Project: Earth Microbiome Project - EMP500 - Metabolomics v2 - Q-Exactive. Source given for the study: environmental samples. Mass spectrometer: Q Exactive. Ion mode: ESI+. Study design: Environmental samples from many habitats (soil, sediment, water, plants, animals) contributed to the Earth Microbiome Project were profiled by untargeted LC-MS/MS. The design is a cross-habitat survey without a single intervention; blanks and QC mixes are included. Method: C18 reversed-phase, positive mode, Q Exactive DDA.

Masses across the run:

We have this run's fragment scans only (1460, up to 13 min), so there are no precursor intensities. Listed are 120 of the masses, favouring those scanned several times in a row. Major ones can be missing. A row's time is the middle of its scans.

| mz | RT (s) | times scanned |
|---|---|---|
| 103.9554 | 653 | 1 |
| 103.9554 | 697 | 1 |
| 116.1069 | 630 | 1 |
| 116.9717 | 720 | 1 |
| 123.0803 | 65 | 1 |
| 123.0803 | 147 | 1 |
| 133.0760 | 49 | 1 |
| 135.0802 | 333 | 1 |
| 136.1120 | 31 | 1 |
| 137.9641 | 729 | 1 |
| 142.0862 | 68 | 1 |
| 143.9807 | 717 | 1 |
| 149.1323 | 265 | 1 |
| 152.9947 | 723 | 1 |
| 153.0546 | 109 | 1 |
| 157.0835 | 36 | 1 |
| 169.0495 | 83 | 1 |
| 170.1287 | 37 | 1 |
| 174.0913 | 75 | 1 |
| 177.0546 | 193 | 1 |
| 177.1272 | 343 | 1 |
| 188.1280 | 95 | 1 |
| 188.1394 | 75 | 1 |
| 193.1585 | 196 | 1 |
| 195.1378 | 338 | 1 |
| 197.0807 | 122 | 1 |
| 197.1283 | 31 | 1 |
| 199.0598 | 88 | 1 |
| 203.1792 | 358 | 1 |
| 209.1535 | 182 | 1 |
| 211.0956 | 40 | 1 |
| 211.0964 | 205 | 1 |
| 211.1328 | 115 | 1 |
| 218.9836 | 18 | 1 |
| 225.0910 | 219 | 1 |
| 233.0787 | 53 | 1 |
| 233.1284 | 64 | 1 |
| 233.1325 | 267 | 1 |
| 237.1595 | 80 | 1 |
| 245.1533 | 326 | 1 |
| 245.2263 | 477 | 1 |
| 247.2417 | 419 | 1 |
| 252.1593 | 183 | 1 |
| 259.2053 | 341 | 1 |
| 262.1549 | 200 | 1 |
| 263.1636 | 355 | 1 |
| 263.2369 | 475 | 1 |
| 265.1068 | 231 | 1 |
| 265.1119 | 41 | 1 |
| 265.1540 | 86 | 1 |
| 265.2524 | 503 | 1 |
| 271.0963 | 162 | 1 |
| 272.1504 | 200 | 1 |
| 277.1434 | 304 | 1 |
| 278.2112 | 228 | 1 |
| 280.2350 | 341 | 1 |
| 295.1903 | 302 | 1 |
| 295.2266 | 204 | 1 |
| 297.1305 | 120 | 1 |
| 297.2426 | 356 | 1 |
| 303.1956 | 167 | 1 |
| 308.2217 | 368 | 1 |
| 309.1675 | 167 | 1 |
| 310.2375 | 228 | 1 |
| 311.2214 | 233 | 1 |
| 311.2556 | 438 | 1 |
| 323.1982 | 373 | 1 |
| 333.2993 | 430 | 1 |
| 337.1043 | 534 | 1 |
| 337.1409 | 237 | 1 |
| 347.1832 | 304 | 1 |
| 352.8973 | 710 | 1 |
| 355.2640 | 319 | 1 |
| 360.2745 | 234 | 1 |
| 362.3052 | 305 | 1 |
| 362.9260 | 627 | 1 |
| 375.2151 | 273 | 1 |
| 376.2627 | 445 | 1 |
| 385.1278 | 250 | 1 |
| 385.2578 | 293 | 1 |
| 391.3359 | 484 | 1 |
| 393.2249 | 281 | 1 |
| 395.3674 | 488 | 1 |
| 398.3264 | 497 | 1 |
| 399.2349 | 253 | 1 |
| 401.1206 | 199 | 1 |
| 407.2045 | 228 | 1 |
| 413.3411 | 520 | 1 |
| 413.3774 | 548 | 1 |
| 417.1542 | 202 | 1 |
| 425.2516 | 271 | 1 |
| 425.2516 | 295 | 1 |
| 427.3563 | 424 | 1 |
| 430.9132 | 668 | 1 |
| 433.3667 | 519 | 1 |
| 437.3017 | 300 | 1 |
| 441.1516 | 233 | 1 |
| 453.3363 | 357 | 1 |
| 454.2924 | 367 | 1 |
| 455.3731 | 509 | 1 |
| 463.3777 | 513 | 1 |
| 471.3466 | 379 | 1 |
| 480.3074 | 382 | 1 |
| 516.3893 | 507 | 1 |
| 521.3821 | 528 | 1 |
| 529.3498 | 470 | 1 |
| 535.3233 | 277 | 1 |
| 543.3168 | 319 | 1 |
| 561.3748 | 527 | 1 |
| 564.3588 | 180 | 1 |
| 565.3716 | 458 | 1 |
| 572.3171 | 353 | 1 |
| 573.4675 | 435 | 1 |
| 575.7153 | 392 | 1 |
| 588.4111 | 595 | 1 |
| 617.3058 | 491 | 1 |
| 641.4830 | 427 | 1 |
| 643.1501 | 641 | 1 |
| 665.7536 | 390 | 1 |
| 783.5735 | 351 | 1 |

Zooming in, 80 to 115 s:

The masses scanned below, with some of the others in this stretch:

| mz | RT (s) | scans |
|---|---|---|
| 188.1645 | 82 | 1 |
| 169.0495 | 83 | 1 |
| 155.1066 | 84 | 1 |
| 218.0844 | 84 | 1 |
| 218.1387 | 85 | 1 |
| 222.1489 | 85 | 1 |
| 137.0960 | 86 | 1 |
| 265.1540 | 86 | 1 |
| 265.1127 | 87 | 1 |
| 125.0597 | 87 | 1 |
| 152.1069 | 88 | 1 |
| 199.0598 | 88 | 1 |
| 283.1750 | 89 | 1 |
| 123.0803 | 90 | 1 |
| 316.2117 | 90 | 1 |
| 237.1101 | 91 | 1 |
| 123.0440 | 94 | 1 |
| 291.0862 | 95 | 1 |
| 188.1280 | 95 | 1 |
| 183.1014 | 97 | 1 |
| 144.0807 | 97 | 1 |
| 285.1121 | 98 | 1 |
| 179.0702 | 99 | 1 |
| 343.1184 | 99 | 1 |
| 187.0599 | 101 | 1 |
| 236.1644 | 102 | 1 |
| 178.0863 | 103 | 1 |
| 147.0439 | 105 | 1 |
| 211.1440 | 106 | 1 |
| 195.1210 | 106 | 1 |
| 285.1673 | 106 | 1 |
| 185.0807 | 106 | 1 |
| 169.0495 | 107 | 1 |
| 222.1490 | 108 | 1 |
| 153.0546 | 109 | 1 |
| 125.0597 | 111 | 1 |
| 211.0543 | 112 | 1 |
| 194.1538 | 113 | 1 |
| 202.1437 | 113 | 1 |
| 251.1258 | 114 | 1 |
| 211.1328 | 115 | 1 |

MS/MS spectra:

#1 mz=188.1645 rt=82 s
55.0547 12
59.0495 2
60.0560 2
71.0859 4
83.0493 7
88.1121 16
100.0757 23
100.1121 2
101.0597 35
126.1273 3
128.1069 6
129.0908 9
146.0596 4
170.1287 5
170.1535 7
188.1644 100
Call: Likely formula C10H21NO2 ([M+H]+, ion C10H22NO2+).
Peak formulas, by exact mass: 55.0547 = C4H7+ (C6H15NO2 lost) | 59.0495 = C3H7O+ (C7H15NO lost) | 71.0859 = C5H11+ (C5H11NO2 lost) | 83.0493 = C5H7O+ | 88.1121 = C5H14N+ (C5H8O2 lost) | 100.0757 = C5H10NO+ (C5H12O lost) | 100.1121 = C6H14N+ (C4H8O2 lost) | 101.0597 = C5H9O2+ (C5H13N lost) | 126.1273 = C8H16N+ (C2H6O2 lost) | 128.1069 = C7H14NO+ (C3H8O lost) | 129.0908 = C7H13O2+ (C3H9N lost) | 170.1535 = C10H20NO+ (H2O lost) | 188.1644 = C10H22NO2+ precursor

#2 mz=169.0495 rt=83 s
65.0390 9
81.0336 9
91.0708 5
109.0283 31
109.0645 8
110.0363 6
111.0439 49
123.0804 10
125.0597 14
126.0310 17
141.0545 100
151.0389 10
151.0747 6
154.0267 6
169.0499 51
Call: Likely formula C8H8O4 ([M+H]+, ion C8H9O4+).
Peak formulas, by exact mass: 65.0390 = C5H5+ (C3H4O4 lost) | 81.0336 = C5H5O+ (C3H4O3 lost) | 109.0283 = C6H5O2+ (C2H4O2 lost) | 111.0439 = C6H7O2+ (C2H2O2 lost) | 125.0597 = C7H9O2+ (CO2 lost) | 126.0310 = C6H6O3+• | 141.0545 = C7H9O3+ (CO lost) | 151.0389 = C8H7O3+ (H2O lost) | 169.0499 = C8H9O4+ precursor

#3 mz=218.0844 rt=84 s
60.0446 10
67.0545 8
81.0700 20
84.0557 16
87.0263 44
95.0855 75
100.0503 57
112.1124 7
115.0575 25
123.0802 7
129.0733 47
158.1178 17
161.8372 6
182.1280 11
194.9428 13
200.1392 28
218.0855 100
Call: Likely formula C9H15NO3S ([M+H]+, ion C9H16NO3S+).
Peak formulas, by exact mass: 60.0446 = C2H6NO+ (C7H10O2S lost) | 67.0545 = C5H7+ (C4H9NO3S lost) | 81.0700 = C6H9+ (C3H7NO3S lost) | 87.0263 = C4H7S+ (C5H9NO3 lost) | 95.0855 = C7H11+ (C2H5NO3S lost) | 112.1124 = C7H14N+ (C2H2O3S lost) | 115.0575 = C6H11S+ (C3H5NO3 lost) | 123.0802 = C8H11O+ (CH5NO2S lost) | 129.0733 = C7H13S+ (C2H3NO3 lost) | 158.1178 = C8H16NO2+ (COS lost) | 218.0855 = C9H16NO3S+ precursor

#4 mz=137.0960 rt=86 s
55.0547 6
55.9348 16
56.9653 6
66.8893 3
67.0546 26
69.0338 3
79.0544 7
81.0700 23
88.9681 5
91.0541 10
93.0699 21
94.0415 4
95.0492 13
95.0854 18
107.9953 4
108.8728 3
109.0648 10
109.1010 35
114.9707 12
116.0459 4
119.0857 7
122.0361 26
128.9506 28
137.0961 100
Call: Ion formula C9H13O+; adduct and structure open.
Peak formulas, by exact mass: 55.0547 = C4H7+ (C5H6O lost) | 67.0546 = C5H7+ (C4H6O lost) | 69.0338 = C4H5O+ (C5H8 lost) | 79.0544 = C6H7+ (C3H6O lost) | 81.0700 = C6H9+ (C3H4O lost) | 91.0541 = C7H7+ (C2H6O lost) | 93.0699 = C7H9+ (C2H4O lost) | 94.0415 = C6H6O+• | 95.0492 = C6H7O+ (C3H6 lost) | 95.0854 = C7H11+ (C2H2O lost) | 109.0648 = C7H9O+ (C2H4 lost) | 109.1010 = C8H13+ (CO lost) | 119.0857 = C9H11+ (H2O lost) | 137.0961 = C9H13O+ precursor

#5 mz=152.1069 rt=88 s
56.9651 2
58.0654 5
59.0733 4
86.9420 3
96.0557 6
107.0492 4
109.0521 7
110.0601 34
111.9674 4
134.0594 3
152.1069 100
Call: [M+H]+ of C9H13NO; a weak lead is 4-(propylamino)phenol, CCCNc1ccc(O)cc1 or something close to it. This structure is predicted, not taken from a compound database.
Peak formulas, by exact mass: 58.0654 = C3H8N+ (C6H6O lost) | 107.0492 = C7H7O+ (C2H7N lost) | 109.0521 = C6H7NO+• | 110.0601 = C6H8NO+ (C3H6 lost) | 152.1069 = C9H14NO+ precursor

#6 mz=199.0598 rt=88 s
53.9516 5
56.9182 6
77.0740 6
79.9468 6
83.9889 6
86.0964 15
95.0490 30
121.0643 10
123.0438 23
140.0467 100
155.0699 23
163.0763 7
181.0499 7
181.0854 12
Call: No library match. Formula: undetermined. Mass differences fit CO2 to 155.0699. By mass alone: 155.0699 C8H11O3+, 123.0438 C7H7O2+, 121.0643 C8H9O+, 95.0490 C6H7O+.

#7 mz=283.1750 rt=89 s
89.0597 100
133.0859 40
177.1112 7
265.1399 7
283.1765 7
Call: Likely Hexaethylene glycol, OCCOCCOCCOCCOCCOCCO (C12H26O7, [M+H]+). Likely class: Organooxygen compounds.
Candidates for C12H26O7 [M+H]+, with the chance of each: Hexaethylene glycol, OCCOCCOCCOCCOCCOCCO (82%) | other (18%)
Peak formulas, by exact mass: 89.0597 = C4H9O2+ from *CCOCCO | 133.0859 = C6H13O3+ from *CCOCCOCCO | 177.1112 = C8H17O4+ from *CCOCCOCCOCCO | 283.1765 = C12H27O7+ precursor

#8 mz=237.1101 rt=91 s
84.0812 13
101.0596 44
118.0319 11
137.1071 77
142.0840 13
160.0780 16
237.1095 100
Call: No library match. Formula: undetermined. By mass alone: 101.0596 C5H9O2+.

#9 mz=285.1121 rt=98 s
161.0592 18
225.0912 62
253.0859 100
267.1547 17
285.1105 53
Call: Ion formula C17H17O4+; adduct and structure open.
Peak formulas, by exact mass: 161.0592 = C10H9O2+ (C7H8O2 lost) | 225.0912 = C15H13O2+ (C2H4O2 lost) | 253.0859 = C16H13O3+ (CH4O lost) | 285.1105 = C17H17O4+ precursor

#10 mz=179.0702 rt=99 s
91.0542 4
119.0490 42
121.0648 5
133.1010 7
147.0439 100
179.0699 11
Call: Ion formula C10H11O3+; adduct and structure open. Likely class: Cinnamic acids and derivatives.
Peak formulas, by exact mass: 91.0542 = C7H7+ (C3H4O3 lost) | 119.0490 = C8H7O+ (C2H4O2 lost) | 121.0648 = C8H9O+ (C2H2O2 lost) | 147.0439 = C9H7O2+ (CH4O lost) | 179.0699 = C10H11O3+ precursor

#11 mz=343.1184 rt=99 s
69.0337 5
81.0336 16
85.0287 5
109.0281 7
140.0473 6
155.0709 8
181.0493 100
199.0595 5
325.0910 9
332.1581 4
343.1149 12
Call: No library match. Formula: undetermined. By mass alone: 109.0281 C6H5O2+, 81.0336 C5H5O+, 69.0337 C4H5O+.

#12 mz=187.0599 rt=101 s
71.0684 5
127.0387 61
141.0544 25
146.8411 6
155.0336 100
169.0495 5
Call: Likely formula C8H10O5 ([M+H]+, ion C8H11O5+).
Candidates for C8H10O5 [M+H]+, with the chance of each: 5,6-dimethoxybenzene-1,2,4-triol, COc1c(O)cc(O)c(O)c1OC (8%) | 3,6-dimethoxybenzene-1,2,4-triol, COc1cc(O)c(OC)c(O)c1O (in silico) (7%) | 2,4-dimethoxybenzene-1,3,5-triol, COc1c(O)cc(O)c(OC)c1O (4%) | 4R-Talactone B, COC(=O)CC1=C(O)C(=O)OC1C (4%) | other (77%)
Peak formulas, by exact mass: 127.0387 = C6H7O3+ (C2H4O2 lost) | 141.0544 = C7H9O3+ (CH2O2 lost) | 155.0336 = C7H7O4+ (CH4O lost) | 169.0495 = C8H9O4+ (H2O lost)

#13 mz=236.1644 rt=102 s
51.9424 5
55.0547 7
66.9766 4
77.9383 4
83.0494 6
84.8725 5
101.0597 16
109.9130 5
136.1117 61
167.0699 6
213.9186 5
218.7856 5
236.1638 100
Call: Ion formula probably C14H22NO2+. Another ion of the same compound would help confirm this.
Peak formulas, by exact mass: 55.0547 = C4H7+ (C10H15NO2 lost) | 83.0494 = C5H7O+ (C9H15NO lost) | 101.0597 = C5H9O2+ (C9H13N lost) | 136.1117 = C9H14N+ (C5H8O2 lost) | 236.1638 = C14H22NO2+ precursor

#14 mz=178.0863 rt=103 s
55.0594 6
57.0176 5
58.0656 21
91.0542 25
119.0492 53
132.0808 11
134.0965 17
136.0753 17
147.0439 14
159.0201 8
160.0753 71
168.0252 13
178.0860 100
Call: Ion formula C10H12NO2+; adduct and structure open.
Peak formulas, by exact mass: 58.0656 = C3H8N+ (C7H4O2 lost) | 91.0542 = C7H7+ (C3H5NO2 lost) | 119.0492 = C8H7O+ (C2H5NO lost) | 132.0808 = C9H10N+ (CH2O2 lost) | 134.0965 = C9H12N+ (CO2 lost) | 136.0753 = C8H10NO+ (C2H2O lost) | 147.0439 = C9H7O2+ (CH5N lost) | 160.0753 = C10H10NO+ (H2O lost) | 178.0860 = C10H12NO2+ precursor

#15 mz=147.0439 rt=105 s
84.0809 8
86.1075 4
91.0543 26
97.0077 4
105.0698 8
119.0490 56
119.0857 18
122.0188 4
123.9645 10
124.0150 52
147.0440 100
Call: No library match. Formula: undetermined. Mass differences fit CO to 119.0490. By mass alone: 91.0543 C7H7+, 84.0809 C5H10N+. Commonly read as 91.0543 (benzyl or tropylium), though other structures fit.

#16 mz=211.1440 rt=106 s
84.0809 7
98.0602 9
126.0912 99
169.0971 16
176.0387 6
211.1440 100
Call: Likely formula C11H18N2O2 ([M+H]+, ion C11H19N2O2+).
Peak formulas, by exact mass: 84.0809 = C5H10N+ (C6H9NO2 lost) | 98.0602 = C5H8NO+ (C6H11NO lost) | 126.0912 = C7H12NO+ (C4H7NO lost) | 169.0971 = C8H13N2O2+ (C3H6 lost) | 211.1440 = C11H19N2O2+ precursor

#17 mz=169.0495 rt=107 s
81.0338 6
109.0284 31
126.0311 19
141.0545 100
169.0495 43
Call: Likely formula C8H8O4 ([M+H]+, ion C8H9O4+).
Peak formulas, by exact mass: 81.0338 = C5H5O+ (C3H4O3 lost) | 109.0284 = C6H5O2+ (C2H4O2 lost) | 126.0311 = C6H6O3+• | 141.0545 = C7H9O3+ (CO lost) | 169.0495 = C8H9O4+ precursor

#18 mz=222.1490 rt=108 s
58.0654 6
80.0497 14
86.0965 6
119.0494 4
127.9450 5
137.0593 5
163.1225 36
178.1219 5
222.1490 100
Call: Ion formula probably C13H20NO2+.

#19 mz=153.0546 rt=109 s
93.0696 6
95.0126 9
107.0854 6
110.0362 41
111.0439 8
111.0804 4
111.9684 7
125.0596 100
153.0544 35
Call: Ion formula C8H9O3+; adduct and structure open. May be an in-source fragment.
Peak formulas, by exact mass: 95.0126 = C5H3O2+ (C3H6O lost) | 110.0362 = C6H6O2+• | 111.0439 = C6H7O2+ (C2H2O lost) | 125.0596 = C7H9O2+ (CO lost) | 153.0544 = C8H9O3+ precursor

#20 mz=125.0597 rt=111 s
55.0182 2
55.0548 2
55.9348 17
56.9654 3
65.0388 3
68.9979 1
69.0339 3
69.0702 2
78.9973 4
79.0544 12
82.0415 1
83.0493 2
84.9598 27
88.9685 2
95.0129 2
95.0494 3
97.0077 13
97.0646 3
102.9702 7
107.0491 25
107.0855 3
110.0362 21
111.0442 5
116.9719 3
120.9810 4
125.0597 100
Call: Ion formula C7H9O2+; adduct and structure open.

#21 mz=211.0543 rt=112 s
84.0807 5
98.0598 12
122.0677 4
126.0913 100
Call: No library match. Formula: undetermined. By mass alone: 98.0598 C5H8NO+.

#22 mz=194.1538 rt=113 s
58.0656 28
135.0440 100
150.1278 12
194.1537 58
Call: Ion formula probably C12H20NO+.

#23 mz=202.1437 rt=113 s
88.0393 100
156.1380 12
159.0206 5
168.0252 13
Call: Likely formula C10H19NO3 ([M+H]+, ion C10H20NO3+). Likely class: Carboxylic acids and derivatives.
Peak formulas, by exact mass: 88.0393 = C3H6NO2+ (C7H14O lost) | 156.1380 = C9H18NO+ (CH2O2 lost)

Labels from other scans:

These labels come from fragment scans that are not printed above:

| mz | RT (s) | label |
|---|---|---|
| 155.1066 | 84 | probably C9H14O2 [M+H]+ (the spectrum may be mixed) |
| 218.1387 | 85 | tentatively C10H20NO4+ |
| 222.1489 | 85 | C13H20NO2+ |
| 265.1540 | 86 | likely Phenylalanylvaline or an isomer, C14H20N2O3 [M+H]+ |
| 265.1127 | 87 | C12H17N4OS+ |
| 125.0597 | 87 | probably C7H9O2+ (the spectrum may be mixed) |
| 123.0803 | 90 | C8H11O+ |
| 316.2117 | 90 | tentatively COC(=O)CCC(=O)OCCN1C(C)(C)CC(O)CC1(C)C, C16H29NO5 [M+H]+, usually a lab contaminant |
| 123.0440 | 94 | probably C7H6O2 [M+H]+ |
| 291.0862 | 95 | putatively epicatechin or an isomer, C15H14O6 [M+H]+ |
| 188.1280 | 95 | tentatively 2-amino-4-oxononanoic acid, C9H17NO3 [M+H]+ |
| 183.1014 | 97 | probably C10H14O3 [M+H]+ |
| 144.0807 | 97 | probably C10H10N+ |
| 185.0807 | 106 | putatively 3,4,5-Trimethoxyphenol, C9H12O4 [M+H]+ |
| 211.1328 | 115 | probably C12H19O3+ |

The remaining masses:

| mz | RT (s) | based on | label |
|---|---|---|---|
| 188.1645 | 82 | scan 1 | probably C10H21NO2 [M+H]+ |
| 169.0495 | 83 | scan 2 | probably C8H8O4 [M+H]+ |
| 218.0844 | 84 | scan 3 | probably C9H15NO3S [M+H]+ |
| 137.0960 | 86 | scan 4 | C9H13O+ |
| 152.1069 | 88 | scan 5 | tentatively 4-(propylamino)phenol or an isomer, C9H13NO [M+H]+ |
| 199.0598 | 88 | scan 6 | unassigned |
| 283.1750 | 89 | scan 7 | likely Hexaethylene glycol, C12H26O7 [M+H]+, usually a lab contaminant |
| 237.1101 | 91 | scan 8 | unassigned |
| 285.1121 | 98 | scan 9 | C17H17O4+ |
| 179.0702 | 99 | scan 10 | C10H11O3+ |
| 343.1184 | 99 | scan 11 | unassigned |
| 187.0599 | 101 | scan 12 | probably C8H10O5 [M+H]+ |
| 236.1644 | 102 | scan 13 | tentatively C14H22NO2+ |
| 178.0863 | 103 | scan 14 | C10H12NO2+ |
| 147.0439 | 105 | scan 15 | unassigned |
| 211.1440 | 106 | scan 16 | probably C11H18N2O2 [M+H]+ |
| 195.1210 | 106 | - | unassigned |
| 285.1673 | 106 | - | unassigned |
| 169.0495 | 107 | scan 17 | probably C8H8O4 [M+H]+ |
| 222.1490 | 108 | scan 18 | tentatively C13H20NO2+ |
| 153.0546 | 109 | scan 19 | C8H9O3+ |
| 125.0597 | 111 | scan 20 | probably C7H9O2+ |
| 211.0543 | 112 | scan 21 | unassigned |
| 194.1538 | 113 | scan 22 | tentatively C12H20NO+ |
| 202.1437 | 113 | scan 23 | probably C10H19NO3 [M+H]+ |
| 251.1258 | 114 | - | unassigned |